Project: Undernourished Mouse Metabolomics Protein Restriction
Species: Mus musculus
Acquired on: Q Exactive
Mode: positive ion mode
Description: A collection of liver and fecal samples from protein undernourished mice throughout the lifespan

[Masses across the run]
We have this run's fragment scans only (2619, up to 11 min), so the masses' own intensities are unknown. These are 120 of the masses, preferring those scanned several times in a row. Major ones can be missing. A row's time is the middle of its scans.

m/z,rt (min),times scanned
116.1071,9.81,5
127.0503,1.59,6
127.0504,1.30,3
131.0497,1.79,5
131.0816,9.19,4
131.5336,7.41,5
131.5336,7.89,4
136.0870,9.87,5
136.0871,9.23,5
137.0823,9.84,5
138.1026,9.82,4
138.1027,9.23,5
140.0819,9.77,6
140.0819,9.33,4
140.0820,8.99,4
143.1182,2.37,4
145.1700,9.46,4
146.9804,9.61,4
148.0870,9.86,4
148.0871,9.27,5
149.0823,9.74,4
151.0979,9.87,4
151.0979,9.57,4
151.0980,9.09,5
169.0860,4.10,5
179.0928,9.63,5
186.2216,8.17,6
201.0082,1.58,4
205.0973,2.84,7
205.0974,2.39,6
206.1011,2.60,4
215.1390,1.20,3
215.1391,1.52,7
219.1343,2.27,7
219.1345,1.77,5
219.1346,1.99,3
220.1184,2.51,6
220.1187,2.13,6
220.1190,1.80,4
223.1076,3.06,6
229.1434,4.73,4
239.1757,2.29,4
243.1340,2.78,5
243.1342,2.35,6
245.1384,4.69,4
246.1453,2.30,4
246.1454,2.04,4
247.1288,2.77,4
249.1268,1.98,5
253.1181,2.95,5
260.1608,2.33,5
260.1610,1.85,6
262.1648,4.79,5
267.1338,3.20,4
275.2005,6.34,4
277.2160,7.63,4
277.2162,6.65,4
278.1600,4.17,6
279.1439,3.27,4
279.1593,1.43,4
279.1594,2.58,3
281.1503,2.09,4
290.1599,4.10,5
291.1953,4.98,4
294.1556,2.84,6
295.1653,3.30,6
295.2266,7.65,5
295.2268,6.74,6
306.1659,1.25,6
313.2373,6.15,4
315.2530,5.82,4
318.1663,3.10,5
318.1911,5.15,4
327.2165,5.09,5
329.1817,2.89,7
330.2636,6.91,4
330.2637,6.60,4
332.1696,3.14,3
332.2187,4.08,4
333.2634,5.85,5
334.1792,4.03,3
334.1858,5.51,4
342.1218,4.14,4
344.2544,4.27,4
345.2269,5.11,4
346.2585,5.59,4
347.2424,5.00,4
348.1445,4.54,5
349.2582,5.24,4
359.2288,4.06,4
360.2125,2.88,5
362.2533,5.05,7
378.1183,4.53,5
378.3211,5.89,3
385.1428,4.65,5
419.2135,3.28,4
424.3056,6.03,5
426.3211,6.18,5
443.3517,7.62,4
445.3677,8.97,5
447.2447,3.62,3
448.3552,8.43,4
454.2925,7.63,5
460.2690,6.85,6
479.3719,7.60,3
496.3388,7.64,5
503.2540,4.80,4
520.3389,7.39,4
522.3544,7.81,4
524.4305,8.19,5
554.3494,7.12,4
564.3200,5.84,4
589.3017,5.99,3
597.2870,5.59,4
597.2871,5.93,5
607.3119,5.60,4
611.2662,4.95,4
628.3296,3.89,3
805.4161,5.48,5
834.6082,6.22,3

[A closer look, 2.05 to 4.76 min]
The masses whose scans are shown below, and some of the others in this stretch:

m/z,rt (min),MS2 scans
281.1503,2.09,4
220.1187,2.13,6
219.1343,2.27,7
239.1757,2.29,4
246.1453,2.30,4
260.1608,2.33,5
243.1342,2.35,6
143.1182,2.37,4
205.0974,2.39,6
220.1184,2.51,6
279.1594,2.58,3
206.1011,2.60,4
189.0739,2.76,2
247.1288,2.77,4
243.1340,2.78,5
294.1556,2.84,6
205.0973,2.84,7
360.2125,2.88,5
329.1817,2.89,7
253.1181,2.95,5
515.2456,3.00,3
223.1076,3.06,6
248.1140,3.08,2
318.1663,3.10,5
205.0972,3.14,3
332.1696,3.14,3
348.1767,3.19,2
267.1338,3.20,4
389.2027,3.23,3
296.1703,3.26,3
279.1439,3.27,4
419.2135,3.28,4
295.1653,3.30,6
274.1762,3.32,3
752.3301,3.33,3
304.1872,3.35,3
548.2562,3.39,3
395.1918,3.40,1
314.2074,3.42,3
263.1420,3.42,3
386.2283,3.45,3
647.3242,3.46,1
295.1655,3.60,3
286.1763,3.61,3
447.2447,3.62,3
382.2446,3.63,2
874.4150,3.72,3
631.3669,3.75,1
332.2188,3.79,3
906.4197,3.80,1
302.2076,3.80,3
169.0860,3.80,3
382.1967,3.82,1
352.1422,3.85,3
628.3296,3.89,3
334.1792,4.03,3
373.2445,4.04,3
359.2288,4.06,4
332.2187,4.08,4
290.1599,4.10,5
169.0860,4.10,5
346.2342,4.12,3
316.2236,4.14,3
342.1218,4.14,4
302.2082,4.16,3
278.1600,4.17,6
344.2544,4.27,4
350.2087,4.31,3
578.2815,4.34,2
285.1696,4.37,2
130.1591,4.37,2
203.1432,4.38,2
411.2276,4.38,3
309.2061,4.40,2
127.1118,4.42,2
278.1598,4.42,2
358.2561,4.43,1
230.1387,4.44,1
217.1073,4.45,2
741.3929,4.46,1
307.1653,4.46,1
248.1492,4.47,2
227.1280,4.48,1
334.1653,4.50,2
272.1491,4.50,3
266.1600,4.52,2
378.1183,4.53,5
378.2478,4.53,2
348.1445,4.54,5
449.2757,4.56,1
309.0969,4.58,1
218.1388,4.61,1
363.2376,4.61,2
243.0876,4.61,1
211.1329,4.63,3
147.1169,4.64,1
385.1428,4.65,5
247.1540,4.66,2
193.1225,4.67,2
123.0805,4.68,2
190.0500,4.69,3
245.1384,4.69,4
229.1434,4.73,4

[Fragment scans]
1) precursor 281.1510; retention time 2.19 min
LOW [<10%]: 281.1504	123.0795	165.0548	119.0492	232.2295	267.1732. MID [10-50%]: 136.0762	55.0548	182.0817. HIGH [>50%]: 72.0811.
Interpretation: [M+H]+ of C14H20N2O4; probably Val-Tyr, CC(C)C(N)C(=O)NC(Cc1ccc(O)cc1)C(=O)O or a near isomer. Class: Carboxylic acids and derivatives.
Annotated peaks:
- 55.0548 = C4H7+
- 72.0811 = C4H10N+
- 119.0492 = C8H7O+
- 123.0795 = C8H11O+
- 136.0762 = C8H10NO+
- 165.0548 = C9H9O3+
- 182.0817 = C9H12NO3+
- 281.1504 = C14H21N2O4+ precursor

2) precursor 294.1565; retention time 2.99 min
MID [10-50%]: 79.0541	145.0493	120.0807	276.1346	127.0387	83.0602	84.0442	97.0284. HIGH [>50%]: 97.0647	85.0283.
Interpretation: By mass alone: 120.0807 C8H10N+, 97.0647 C6H9O+, 85.0283 C4H5O2+, 84.0442 C4H6NO+, 83.0602 C4H7N2+, 79.0541 C6H7+. Formula: undetermined. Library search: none.

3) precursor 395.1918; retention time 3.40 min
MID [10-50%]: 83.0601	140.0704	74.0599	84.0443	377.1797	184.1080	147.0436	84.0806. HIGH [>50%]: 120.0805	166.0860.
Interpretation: [M+H]+ of C18H26N4O6; probably Gln-Thr-Phe, CC(O)C(NC(=O)C(N)CCC(N)=O)C(=O)NC(Cc1ccccc1)C(=O)O or a near isomer. Class: Polypeptides.
Annotated peaks:
- 74.0599 = C3H8NO+
- 83.0601 = C4H7N2+
- 84.0443 = C4H6NO+
- 84.0806 = C5H10N+
- 120.0805 = C8H10N+
- 140.0704 = C7H10NO2+
- 147.0436 = C9H7O2+
- 166.0860 = C9H12NO2+
- 184.1080 = C8H14N3O2+

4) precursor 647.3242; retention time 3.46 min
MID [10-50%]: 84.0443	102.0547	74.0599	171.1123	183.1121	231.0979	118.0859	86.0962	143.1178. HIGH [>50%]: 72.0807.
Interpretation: Tentative composition C27H47N6O12+.
Annotated peaks:
- 72.0807 = C4H10N+
- 74.0599 = C3H8NO+
- 84.0443 = C4H6NO+
- 86.0962 = C5H12N+
- 102.0547 = C4H8NO2+
- 118.0859 = C5H12NO2+
- 143.1178 = C7H15N2O+
- 171.1123 = C8H15N2O2+
- 183.1121 = C9H15N2O2+

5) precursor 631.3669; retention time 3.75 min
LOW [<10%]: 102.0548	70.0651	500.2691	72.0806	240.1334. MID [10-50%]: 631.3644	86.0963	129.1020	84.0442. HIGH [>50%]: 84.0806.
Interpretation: By mass alone: 129.1020 C6H13N2O+, 102.0548 C4H8NO2+, 86.0963 C5H12N+, 84.0806 C5H10N+, 84.0442 C4H6NO+, 72.0806 C4H10N+, 70.0651 C4H8N+. Tentative formulas, best first: C28H51N6O10+ 0.17. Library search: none.

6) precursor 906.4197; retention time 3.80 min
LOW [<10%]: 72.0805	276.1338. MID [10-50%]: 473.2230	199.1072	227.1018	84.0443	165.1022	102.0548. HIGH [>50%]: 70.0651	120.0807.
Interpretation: By mass alone: 165.1022 C9H13N2O+, 120.0807 C8H10N+, 102.0548 C4H8NO2+, 84.0443 C4H6NO+, 72.0805 C4H10N+, 70.0651 C4H8N+. Formula: undetermined. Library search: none.

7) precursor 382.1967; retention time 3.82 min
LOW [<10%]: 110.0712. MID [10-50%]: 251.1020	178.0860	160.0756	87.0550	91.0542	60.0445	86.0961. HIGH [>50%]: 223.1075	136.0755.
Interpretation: [M+H]+ of C18H27N3O6; a weak lead is Ser-Tyr-Ile, CCC(C)C(NC(=O)C(Cc1ccc(O)cc1)NC(=O)C(N)CO)C(=O)O or something close to it.
Annotated peaks:
- 60.0445 = C2H6NO+
- 86.0961 = C5H12N+
- 87.0550 = C3H7N2O+
- 91.0542 = C7H7+
- 110.0712 = C5H8N3+
- 136.0755 = C8H10NO+
- 160.0756 = C10H10NO+
- 178.0860 = C10H12NO2+
- 223.1075 = C11H15N2O3+
- 251.1020 = C12H15N2O4+
Chance of each structure for C18H27N3O6 [M+H]+:
- Ser-Tyr-Ile, CCC(C)C(NC(=O)C(Cc1ccc(O)cc1)NC(=O)C(N)CO)C(=O)O, p=0.17
- Ser-Tyr-Leu, CC(C)CC(NC(=O)C(Cc1ccc(O)cc1)NC(=O)C(N)CO)C(=O)O, p=0.13
- none of these, p=0.70

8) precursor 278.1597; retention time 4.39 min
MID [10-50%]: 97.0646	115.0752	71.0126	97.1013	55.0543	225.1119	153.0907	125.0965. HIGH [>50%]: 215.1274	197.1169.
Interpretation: The ion is C12H24NO6+.
Annotated peaks:
- 55.0543 = C4H7+
- 71.0126 = C3H3O2+
- 97.0646 = C6H9O+
- 97.1013 = C7H13+
- 115.0752 = C6H11O2+
- 125.0965 = C8H13O+
- 153.0907 = C9H13O2+
- 197.1169 = C11H17O3+
- 215.1274 = C11H19O4+
- 225.1119 = C12H17O4+

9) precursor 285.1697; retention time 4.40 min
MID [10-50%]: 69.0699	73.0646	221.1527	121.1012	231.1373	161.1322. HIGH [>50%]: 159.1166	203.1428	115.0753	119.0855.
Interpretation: The ion is C15H25O5+.
Annotated peaks:
- 69.0699 = C5H9+
- 73.0646 = C4H9O+
- 115.0753 = C6H11O2+
- 119.0855 = C9H11+
- 121.1012 = C9H13+
- 159.1166 = C12H15+
- 161.1322 = C12H17+
- 203.1428 = C14H19O+
- 221.1527 = C14H21O2+
- 231.1373 = C15H19O2+

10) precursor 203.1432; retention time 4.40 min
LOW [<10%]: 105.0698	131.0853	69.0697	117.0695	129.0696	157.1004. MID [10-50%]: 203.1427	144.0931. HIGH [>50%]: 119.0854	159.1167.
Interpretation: The ion is C14H19O+.
Annotated peaks:
- 69.0697 = C5H9+
- 105.0698 = C8H9+
- 117.0695 = C9H9+
- 119.0854 = C9H11+
- 129.0696 = C10H9+
- 131.0853 = C10H11+
- 144.0931 = C11H12+•
- 157.1004 = C12H13+
- 159.1167 = C12H15+
- 203.1427 = C14H19O+ precursor

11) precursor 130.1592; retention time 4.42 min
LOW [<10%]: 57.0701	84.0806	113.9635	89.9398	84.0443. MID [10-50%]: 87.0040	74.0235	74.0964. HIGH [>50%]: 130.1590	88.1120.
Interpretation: The ion is C8H20N+. Class: Organonitrogen compounds.
Annotated peaks:
- 57.0701 = C4H9+
- 74.0964 = C4H12N+
- 88.1120 = C5H14N+
- 130.1590 = C8H20N+ precursor

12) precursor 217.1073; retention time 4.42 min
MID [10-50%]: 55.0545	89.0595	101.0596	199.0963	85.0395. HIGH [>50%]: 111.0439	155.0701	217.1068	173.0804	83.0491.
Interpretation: The ion is C10H17O5+.
Annotated peaks:
- 55.0545 = C4H7+
- 83.0491 = C5H7O+
- 89.0595 = C4H9O2+
- 101.0596 = C5H9O2+
- 111.0439 = C6H7O2+
- 155.0701 = C8H11O3+
- 173.0804 = C8H13O4+
- 199.0963 = C10H15O4+
- 217.1068 = C10H17O5+ precursor

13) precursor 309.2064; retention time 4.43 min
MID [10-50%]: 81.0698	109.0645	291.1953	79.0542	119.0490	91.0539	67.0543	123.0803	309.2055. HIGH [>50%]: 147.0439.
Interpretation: The ion is C18H29O4+.
Annotated peaks:
- 67.0543 = C5H7+
- 79.0542 = C6H7+
- 81.0698 = C6H9+
- 91.0539 = C7H7+
- 109.0645 = C7H9O+
- 119.0490 = C8H7O+
- 123.0803 = C8H11O+
- 147.0439 = C9H7O2+
- 291.1953 = C18H27O3+
- 309.2055 = C18H29O4+ precursor

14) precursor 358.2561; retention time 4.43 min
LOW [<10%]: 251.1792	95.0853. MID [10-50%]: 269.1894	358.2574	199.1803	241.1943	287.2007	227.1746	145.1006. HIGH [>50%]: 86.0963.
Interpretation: By mass alone: 145.1006 C11H13+, 95.0853 C7H11+, 86.0963 C5H12N+. Formula: undetermined. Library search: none.

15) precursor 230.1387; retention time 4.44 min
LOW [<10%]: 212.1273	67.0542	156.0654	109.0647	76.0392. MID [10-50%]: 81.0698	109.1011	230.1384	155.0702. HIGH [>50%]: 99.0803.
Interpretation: The ion is C11H20NO4+. Class: Carboxylic acids and derivatives.
Annotated peaks:
- 67.0542 = C5H7+
- 76.0392 = C2H6NO2+
- 81.0698 = C6H9+
- 99.0803 = C6H11O+
- 109.0647 = C7H9O+
- 109.1011 = C8H13+
- 155.0702 = C8H11O3+
- 156.0654 = C7H10NO3+
- 212.1273 = C11H18NO3+
- 230.1384 = C11H20NO4+ precursor

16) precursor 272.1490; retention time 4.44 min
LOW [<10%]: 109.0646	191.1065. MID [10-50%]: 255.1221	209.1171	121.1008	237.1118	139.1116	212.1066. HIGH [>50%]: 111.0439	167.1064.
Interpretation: C13H22NO5+; most likely C13H18O5 as [M+NH4]+. No structure assigned.
Annotated peaks:
- 109.0646 = C7H9O+
- 111.0439 = C6H7O2+
- 121.1008 = C9H13+
- 139.1116 = C9H15O+
- 167.1064 = C10H15O2+
- 191.1065 = C12H15O2+
- 209.1171 = C12H17O3+
- 237.1118 = C13H17O4+
- 255.1221 = C13H19O5+

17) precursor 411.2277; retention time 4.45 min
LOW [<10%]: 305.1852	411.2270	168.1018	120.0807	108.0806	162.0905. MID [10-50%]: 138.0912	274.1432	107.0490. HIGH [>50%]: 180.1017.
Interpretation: C24H31N2O4+; most likely C24H30N2O4 as [M+H]+. No structure assigned.
Annotated peaks:
- 107.0490 = C7H7O+
- 120.0807 = C8H10N+
- 138.0912 = C8H12NO+
- 168.1018 = C9H14NO2+
- 180.1017 = C10H14NO2+
- 274.1432 = C16H20NO3+
- 305.1852 = C17H25N2O3+
- 411.2270 = C24H31N2O4+ precursor

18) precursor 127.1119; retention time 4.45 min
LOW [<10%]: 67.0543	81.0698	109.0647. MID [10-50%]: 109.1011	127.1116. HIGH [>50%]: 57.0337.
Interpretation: The ion is C8H15O+. Class: Organooxygen compounds.
Annotated peaks:
- 57.0337 = C3H5O+
- 67.0543 = C5H7+
- 81.0698 = C6H9+
- 109.1011 = C8H13+
- 127.1116 = C8H15O+ precursor

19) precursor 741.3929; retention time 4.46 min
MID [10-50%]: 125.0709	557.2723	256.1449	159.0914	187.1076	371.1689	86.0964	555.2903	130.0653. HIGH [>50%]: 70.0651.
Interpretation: C36H53N8O9+; most likely C36H52N8O9 as [M+H]+. No structure assigned. Class: Polypeptides.
Annotated peaks:
- 70.0651 = C4H8N+
- 86.0964 = C5H12N+
- 125.0709 = C6H9N2O+
- 130.0653 = C9H8N+
- 159.0914 = C10H11N2+
- 187.1076 = C8H15N2O3+
- 256.1449 = C15H18N3O+
- 371.1689 = C18H27O8+
- 555.2903 = C28H39N6O6+

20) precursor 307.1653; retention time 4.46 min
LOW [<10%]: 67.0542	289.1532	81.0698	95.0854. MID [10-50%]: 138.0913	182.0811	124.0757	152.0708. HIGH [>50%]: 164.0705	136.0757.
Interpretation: Tentative composition C16H23N2O4+.
Annotated peaks:
- 67.0542 = C5H7+
- 81.0698 = C6H9+
- 95.0854 = C7H11+
- 124.0757 = C7H10NO+
- 136.0757 = C8H10NO+
- 138.0913 = C8H12NO+
- 152.0708 = C8H10NO2+
- 164.0705 = C9H10NO2+
- 182.0811 = C9H12NO3+

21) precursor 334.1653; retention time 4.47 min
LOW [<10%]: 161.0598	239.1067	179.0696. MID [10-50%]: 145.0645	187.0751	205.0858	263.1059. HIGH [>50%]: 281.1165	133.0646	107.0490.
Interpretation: C18H24NO5+; most likely C18H20O5 as [M+NH4]+. No structure assigned.
Annotated peaks:
- 107.0490 = C7H7O+
- 133.0646 = C9H9O+
- 145.0645 = C10H9O+
- 161.0598 = C10H9O2+
- 179.0696 = C10H11O3+
- 187.0751 = C12H11O2+
- 205.0858 = C12H13O3+
- 239.1067 = C16H15O2+
- 263.1059 = C18H15O2+
- 281.1165 = C18H17O3+

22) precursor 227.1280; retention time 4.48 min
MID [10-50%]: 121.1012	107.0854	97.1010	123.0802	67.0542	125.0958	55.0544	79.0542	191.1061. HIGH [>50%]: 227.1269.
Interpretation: Precursor ion composition C12H19O4+; no structure assigned.
Annotated peaks:
- 55.0544 = C4H7+
- 67.0542 = C5H7+
- 79.0542 = C6H7+
- 97.1010 = C7H13+
- 107.0854 = C8H11+
- 121.1012 = C9H13+
- 123.0802 = C8H11O+
- 125.0958 = C8H13O+
- 191.1061 = C12H15O2+
- 227.1269 = C12H19O4+ precursor

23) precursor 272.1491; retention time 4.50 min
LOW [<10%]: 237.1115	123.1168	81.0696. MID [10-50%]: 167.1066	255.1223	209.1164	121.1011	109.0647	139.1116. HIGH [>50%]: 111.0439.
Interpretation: C13H22NO5+; most likely C13H18O5 as [M+NH4]+. No structure assigned.
Annotated peaks:
- 81.0696 = C6H9+
- 109.0647 = C7H9O+
- 111.0439 = C6H7O2+
- 121.1011 = C9H13+
- 123.1168 = C9H15+
- 139.1116 = C9H15O+
- 167.1066 = C10H15O2+
- 209.1164 = C12H17O3+
- 237.1115 = C13H17O4+
- 255.1223 = C13H19O5+

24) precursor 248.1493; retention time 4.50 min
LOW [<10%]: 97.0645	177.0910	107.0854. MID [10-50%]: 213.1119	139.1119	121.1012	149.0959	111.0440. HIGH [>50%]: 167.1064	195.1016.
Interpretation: Level 3: related to the [M+NH4]+ ion of 4-Oxododecanedioic acid, O=C(O)CCCCCCCC(=O)CCC(=O)O, with -CH2 (-14.0157 Da). That gives C11H18O5 ([M+NH4]+). Suggests one CH2 fewer (demethylated form or lower homolog). The formula is firmer than the structure.
Annotated peaks:
- 97.0645 = C6H9O+
- 107.0854 = C8H11+
- 111.0440 = C6H7O2+
- 121.1012 = C9H13+
- 139.1119 = C9H15O+
- 149.0959 = C10H13O+
- 167.1064 = C10H15O2+
- 177.0910 = C11H13O2+
- 195.1016 = C11H15O3+
- 213.1119 = C11H17O4+

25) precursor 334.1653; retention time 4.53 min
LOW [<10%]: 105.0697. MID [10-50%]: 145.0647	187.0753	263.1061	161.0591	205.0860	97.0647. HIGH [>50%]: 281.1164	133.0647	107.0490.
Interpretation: C18H24NO5+; most likely C18H20O5 as [M+NH4]+. No structure assigned.
Annotated peaks:
- 97.0647 = C6H9O+
- 105.0697 = C8H9+
- 107.0490 = C7H7O+
- 133.0647 = C9H9O+
- 145.0647 = C10H9O+
- 161.0591 = C10H9O2+
- 187.0753 = C12H11O2+
- 205.0860 = C12H13O3+
- 263.1061 = C18H15O2+
- 281.1164 = C18H17O3+

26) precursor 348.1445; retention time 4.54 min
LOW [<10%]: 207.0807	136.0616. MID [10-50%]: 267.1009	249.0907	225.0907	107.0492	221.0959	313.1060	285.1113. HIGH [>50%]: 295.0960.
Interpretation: C18H22NO6+; most likely C18H18O6 as [M+NH4]+. No structure assigned.
Annotated peaks:
- 107.0492 = C7H7O+
- 207.0807 = C15H11O+
- 221.0959 = C16H13O+
- 225.0907 = C15H13O2+
- 249.0907 = C17H13O2+
- 267.1009 = C17H15O3+
- 285.1113 = C17H17O4+
- 295.0960 = C18H15O4+
- 313.1060 = C18H17O5+
Chance of each structure for C18H18O6 [M+NH4]+:
- O=C(O)CCc1ccc(O)c(-c2cc(CCC(=O)O)ccc2O)c1, p=0.09
- 2,2-bis(3-hydroxyphenyl)hexanedioic acid, O=C(O)CCCC(C(=O)O)(c1cccc(O)c1)c1cccc(O)c1, p=0.04
- O=C(O)CCc1cccc(O)c1-c1c(O)cccc1CCC(=O)O (in silico), p=0.03
- none of these, p=0.84

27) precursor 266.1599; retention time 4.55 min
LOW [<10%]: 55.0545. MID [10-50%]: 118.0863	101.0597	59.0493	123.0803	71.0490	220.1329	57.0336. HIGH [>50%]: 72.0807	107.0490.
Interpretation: Tentative composition C11H24NO6+. Another ion of the same compound would help confirm this.
Annotated peaks:
- 55.0545 = C4H7+
- 57.0336 = C3H5O+
- 59.0493 = C3H7O+
- 71.0490 = C4H7O+
- 72.0807 = C4H10N+
- 101.0597 = C5H9O2+
- 107.0490 = C7H7O+
- 118.0863 = C5H12NO2+
- 123.0803 = C8H11O+

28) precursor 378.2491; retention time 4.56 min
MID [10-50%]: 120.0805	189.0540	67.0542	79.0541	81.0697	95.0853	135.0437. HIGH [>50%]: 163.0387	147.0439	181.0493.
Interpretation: The ion is C18H36NO7+.
Annotated peaks:
- 67.0542 = C5H7+
- 79.0541 = C6H7+
- 81.0697 = C6H9+
- 95.0853 = C7H11+
- 135.0437 = C8H7O2+
- 147.0439 = C9H7O2+
- 163.0387 = C9H7O3+
- 181.0493 = C9H9O4+
- 189.0540 = C11H9O3+

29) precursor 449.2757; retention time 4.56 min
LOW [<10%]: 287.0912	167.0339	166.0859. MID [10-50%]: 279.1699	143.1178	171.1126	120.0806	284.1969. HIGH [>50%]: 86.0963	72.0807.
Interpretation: C23H37N4O5+; most likely C23H36N4O5 as [M+H]+. No structure assigned. Class: Polypeptides.
Annotated peaks:
- 72.0807 = C4H10N+
- 86.0963 = C5H12N+
- 120.0806 = C8H10N+
- 143.1178 = C7H15N2O+
- 166.0859 = C9H12NO2+
- 167.0339 = C8H7O4+
- 171.1126 = C8H15N2O2+
- 279.1699 = C15H23N2O3+
- 284.1969 = C14H26N3O3+

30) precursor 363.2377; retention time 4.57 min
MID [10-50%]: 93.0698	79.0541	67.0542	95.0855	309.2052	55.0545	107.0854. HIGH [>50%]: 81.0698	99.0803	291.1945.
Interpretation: C18H35O7+; most likely C18H34O7 as [M+H]+. No structure assigned.
Annotated peaks:
- 55.0545 = C4H7+
- 67.0542 = C5H7+
- 79.0541 = C6H7+
- 81.0698 = C6H9+
- 93.0698 = C7H9+
- 95.0855 = C7H11+
- 99.0803 = C6H11O+
- 107.0854 = C8H11+
- 291.1945 = C18H27O3+
- 309.2052 = C18H29O4+

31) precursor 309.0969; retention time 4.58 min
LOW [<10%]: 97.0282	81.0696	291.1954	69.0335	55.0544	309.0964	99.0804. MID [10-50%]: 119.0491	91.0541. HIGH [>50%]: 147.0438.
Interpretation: The ion is C15H17O7+.
Annotated peaks:
- 55.0544 = C4H7+
- 69.0335 = C4H5O+
- 81.0696 = C6H9+
- 91.0541 = C7H7+
- 97.0282 = C5H5O2+
- 119.0491 = C8H7O+
- 147.0438 = C9H7O2+
- 309.0964 = C15H17O7+ precursor

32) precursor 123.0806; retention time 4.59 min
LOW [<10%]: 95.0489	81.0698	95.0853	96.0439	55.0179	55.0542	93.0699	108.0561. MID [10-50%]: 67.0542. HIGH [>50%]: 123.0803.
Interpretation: The ion is C8H11O+. May be an in-source fragment.
Annotated peaks:
- 55.0179 = C3H3O+
- 55.0542 = C4H7+
- 67.0542 = C5H7+
- 81.0698 = C6H9+
- 93.0699 = C7H9+
- 95.0489 = C6H7O+
- 95.0853 = C7H11+
- 123.0803 = C8H11O+ precursor

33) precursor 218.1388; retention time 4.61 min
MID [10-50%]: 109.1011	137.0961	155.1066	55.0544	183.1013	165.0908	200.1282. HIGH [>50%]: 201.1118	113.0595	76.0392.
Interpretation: The ion is C10H20NO4+.
Annotated peaks:
- 55.0544 = C4H7+
- 109.1011 = C8H13+
- 113.0595 = C6H9O2+
- 137.0961 = C9H13O+
- 155.1066 = C9H15O2+
- 165.0908 = C10H13O2+
- 183.1013 = C10H15O3+
- 200.1282 = C10H18NO3+
- 201.1118 = C10H17O4+

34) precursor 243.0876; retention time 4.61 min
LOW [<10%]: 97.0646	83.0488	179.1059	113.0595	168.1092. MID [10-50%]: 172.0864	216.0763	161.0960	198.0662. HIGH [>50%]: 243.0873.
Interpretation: Tentatively lumichrome, Cc1cc2nc3[nH]c(=O)[nH]c(=O)c3nc2cc1C (C12H10N4O2, [M+H]+). Class: Pteridines and derivatives. This scan alone may not settle the call.
Annotated peaks:
- 83.0488 = C5H7O+
- 172.0864 = C10H10N3+
- 198.0662 = C11H8N3O+
- 216.0763 = C11H10N3O2+
- 243.0873 = C12H11N4O2+ precursor
Chance of each structure for C12H10N4O2 [M+H]+:
- lumichrome, Cc1cc2nc3[nH]c(=O)[nH]c(=O)c3nc2cc1C, p=0.54
- 9,10-dimethylbenzo[g]pteridine-2,4-dione, Cc1cccc2nc3c(=O)[nH]c(=O)nc-3n(C)c12, p=0.07
- Cc1cc(C)c2nc3c(=O)[nH][nH]c(=O)c3nc2c1, p=0.04
- 6,9-dimethyl-1H-benzo[g]pteridine-2,4-dione, Cc1ccc(C)c2nc3c(=O)[nH]c(=O)[nH]c3nc12, p=0.03
- none of these, p=0.32

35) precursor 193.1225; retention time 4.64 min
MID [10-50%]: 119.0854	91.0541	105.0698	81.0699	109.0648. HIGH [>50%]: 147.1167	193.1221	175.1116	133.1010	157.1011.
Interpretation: The ion is C12H17O2+.
Annotated peaks:
- 81.0699 = C6H9+
- 91.0541 = C7H7+
- 105.0698 = C8H9+
- 109.0648 = C7H9O+
- 119.0854 = C9H11+
- 133.1010 = C10H13+
- 147.1167 = C11H15+
- 157.1011 = C12H13+
- 175.1116 = C12H15O+
- 193.1221 = C12H17O2+ precursor

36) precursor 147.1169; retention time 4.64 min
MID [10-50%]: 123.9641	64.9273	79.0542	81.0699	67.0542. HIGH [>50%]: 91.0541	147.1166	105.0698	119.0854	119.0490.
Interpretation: The ion is C11H15+.
Annotated peaks:
- 67.0542 = C5H7+
- 79.0542 = C6H7+
- 81.0699 = C6H9+
- 91.0541 = C7H7+
- 105.0698 = C8H9+
- 119.0854 = C9H11+
- 147.1166 = C11H15+ precursor

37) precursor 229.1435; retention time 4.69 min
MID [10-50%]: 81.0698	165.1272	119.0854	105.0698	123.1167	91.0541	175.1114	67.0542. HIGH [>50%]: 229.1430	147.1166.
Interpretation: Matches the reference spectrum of FA 12:2;O2: C12H20O4, ion [M+H]+. Belongs to fatty acid.
Annotated peaks:
- 67.0542 = C5H7+
- 81.0698 = C6H9+
- 91.0541 = C7H7+
- 105.0698 = C8H9+
- 119.0854 = C9H11+
- 123.1167 = C9H15+
- 147.1166 = C11H15+
- 165.1272 = C11H17O+
- 175.1114 = C12H15O+
- 229.1430 = C12H21O4+ precursor

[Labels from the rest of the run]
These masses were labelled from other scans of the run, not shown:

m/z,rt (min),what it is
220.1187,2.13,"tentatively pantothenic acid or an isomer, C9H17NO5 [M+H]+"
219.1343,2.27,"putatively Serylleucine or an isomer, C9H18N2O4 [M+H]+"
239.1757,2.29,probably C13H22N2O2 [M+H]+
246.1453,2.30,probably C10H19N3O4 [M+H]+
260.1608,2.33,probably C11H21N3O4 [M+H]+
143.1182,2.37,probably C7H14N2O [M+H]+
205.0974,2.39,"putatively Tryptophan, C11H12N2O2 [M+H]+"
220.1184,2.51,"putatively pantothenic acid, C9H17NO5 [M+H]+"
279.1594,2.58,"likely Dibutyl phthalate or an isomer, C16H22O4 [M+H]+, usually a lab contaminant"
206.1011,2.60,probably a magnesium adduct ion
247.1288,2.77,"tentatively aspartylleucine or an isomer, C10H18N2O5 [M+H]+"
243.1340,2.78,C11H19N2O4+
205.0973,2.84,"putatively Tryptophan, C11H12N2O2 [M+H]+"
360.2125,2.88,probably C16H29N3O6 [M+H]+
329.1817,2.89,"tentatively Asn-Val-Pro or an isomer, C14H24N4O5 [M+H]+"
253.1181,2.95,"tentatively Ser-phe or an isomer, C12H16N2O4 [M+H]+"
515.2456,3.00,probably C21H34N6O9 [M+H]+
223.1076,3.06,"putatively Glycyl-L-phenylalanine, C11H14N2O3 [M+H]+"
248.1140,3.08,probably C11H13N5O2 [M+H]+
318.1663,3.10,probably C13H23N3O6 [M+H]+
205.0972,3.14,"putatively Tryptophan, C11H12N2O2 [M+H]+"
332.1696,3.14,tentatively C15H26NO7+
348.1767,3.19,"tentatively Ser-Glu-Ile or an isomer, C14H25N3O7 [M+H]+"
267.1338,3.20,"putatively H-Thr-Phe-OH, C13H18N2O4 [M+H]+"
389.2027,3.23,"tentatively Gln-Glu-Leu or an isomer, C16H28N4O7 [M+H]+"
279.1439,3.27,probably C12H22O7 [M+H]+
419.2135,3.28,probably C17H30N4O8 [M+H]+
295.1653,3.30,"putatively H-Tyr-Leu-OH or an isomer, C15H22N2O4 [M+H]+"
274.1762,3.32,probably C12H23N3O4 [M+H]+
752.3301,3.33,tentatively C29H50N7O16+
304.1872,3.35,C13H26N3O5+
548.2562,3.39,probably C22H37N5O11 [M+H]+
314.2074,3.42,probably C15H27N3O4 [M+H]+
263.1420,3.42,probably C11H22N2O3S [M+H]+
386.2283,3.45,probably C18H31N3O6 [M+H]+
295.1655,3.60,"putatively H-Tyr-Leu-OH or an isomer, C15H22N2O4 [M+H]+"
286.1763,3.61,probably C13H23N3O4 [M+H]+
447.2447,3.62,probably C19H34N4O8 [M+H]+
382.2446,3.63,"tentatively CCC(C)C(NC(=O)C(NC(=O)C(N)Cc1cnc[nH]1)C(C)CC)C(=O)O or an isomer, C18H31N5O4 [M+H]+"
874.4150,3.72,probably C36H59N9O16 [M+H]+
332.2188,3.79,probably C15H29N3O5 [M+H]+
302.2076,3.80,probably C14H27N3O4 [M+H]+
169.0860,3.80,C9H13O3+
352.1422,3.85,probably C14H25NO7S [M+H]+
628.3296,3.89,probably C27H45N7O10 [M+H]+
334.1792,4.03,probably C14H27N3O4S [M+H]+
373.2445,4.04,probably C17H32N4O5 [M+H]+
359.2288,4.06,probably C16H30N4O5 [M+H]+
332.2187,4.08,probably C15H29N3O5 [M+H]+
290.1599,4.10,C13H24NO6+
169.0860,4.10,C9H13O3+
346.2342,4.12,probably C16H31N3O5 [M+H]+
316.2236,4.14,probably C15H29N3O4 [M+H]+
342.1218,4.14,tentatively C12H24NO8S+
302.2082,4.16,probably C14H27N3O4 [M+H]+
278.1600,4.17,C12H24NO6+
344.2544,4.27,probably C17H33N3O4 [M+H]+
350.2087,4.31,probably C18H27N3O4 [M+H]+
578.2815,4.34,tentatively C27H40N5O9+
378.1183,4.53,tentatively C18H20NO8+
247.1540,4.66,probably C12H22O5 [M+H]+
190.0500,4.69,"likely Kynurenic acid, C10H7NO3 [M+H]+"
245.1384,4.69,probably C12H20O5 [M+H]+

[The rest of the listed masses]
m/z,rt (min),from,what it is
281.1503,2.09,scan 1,"likely Val-Tyr or an isomer, C14H20N2O4 [M+H]+"
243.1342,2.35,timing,probably [M+H-NH3]+ of the molecule that gives 260.1608 (C11H21N3O4)
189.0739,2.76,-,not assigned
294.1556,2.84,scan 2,not assigned
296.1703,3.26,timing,probably [M+NH4]+ of the molecule that gives 279.1439 (C12H22O7)
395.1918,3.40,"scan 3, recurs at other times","likely Gln-Thr-Phe or an isomer, C18H26N4O6 [M+H]+ (perhaps background, or a peak's tail)"
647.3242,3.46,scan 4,tentatively C27H47N6O12+
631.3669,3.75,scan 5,not assigned
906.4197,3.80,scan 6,not assigned
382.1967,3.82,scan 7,"tentatively Ser-Tyr-Ile or an isomer, C18H27N3O6 [M+H]+"
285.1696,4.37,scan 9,C15H25O5+
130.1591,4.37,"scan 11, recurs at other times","C8H20N+ (perhaps background, or a peak's tail)"
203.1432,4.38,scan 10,C14H19O+
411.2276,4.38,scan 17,probably C24H30N2O4 [M+H]+
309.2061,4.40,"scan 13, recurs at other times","C18H29O4+ (perhaps background, or a peak's tail)"
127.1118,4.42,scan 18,C8H15O+
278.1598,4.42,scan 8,C12H24NO6+
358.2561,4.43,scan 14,not assigned
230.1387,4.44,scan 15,C11H20NO4+
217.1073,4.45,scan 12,C10H17O5+
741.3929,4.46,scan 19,probably C36H52N8O9 [M+H]+
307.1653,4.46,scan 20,tentatively C16H23N2O4+
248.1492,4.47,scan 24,probably C11H18O5 [M+NH4]+
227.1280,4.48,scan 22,C12H19O4+
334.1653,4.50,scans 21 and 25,probably C18H20O5 [M+NH4]+
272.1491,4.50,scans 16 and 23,probably C13H18O5 [M+NH4]+
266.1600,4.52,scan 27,tentatively C11H24NO6+
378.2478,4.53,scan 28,C18H36NO7+
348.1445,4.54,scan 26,probably C18H18O6 [M+NH4]+
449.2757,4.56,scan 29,probably C23H36N4O5 [M+H]+
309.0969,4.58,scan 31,C15H17O7+
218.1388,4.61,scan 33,C10H20NO4+
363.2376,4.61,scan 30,probably C18H34O7 [M+H]+
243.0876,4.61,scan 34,"tentatively lumichrome, C12H10N4O2 [M+H]+"
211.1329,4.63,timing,probably [M+H-2H2O]+ of the molecule that gives 247.1540 (C12H22O5)
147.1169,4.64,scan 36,C11H15+
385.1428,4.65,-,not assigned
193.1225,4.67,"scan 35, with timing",probably [M+H-2H2O]+ of the molecule that gives 229.1434 (putatively FA 12:2;O2)
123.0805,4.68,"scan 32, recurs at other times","C8H11O+ (perhaps background, or a peak's tail)"
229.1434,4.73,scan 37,"putatively FA 12:2;O2, C12H20O4 [M+H]+"

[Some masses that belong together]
- At 2.33 min, 2 masses probably come from one molecule, C11H21N3O4: 260.1608 [M+H]+ and 243.1342 [M+H-NH3]+.
- At 3.27 min, 2 masses probably come from one molecule, C12H22O7: 279.1439 [M+H]+ and 296.1703 [M+NH4]+.
- At 4.66 min, 2 masses probably come from one molecule, C12H22O5: 247.1540 [M+H]+ and 211.1329 [M+H-2H2O]+.
- At 4.73 min, 2 masses probably come from one molecule, putatively FA 12:2;O2 (C12H20O4): 229.1434 [M+H]+ and 193.1225 [M+H-2H2O]+.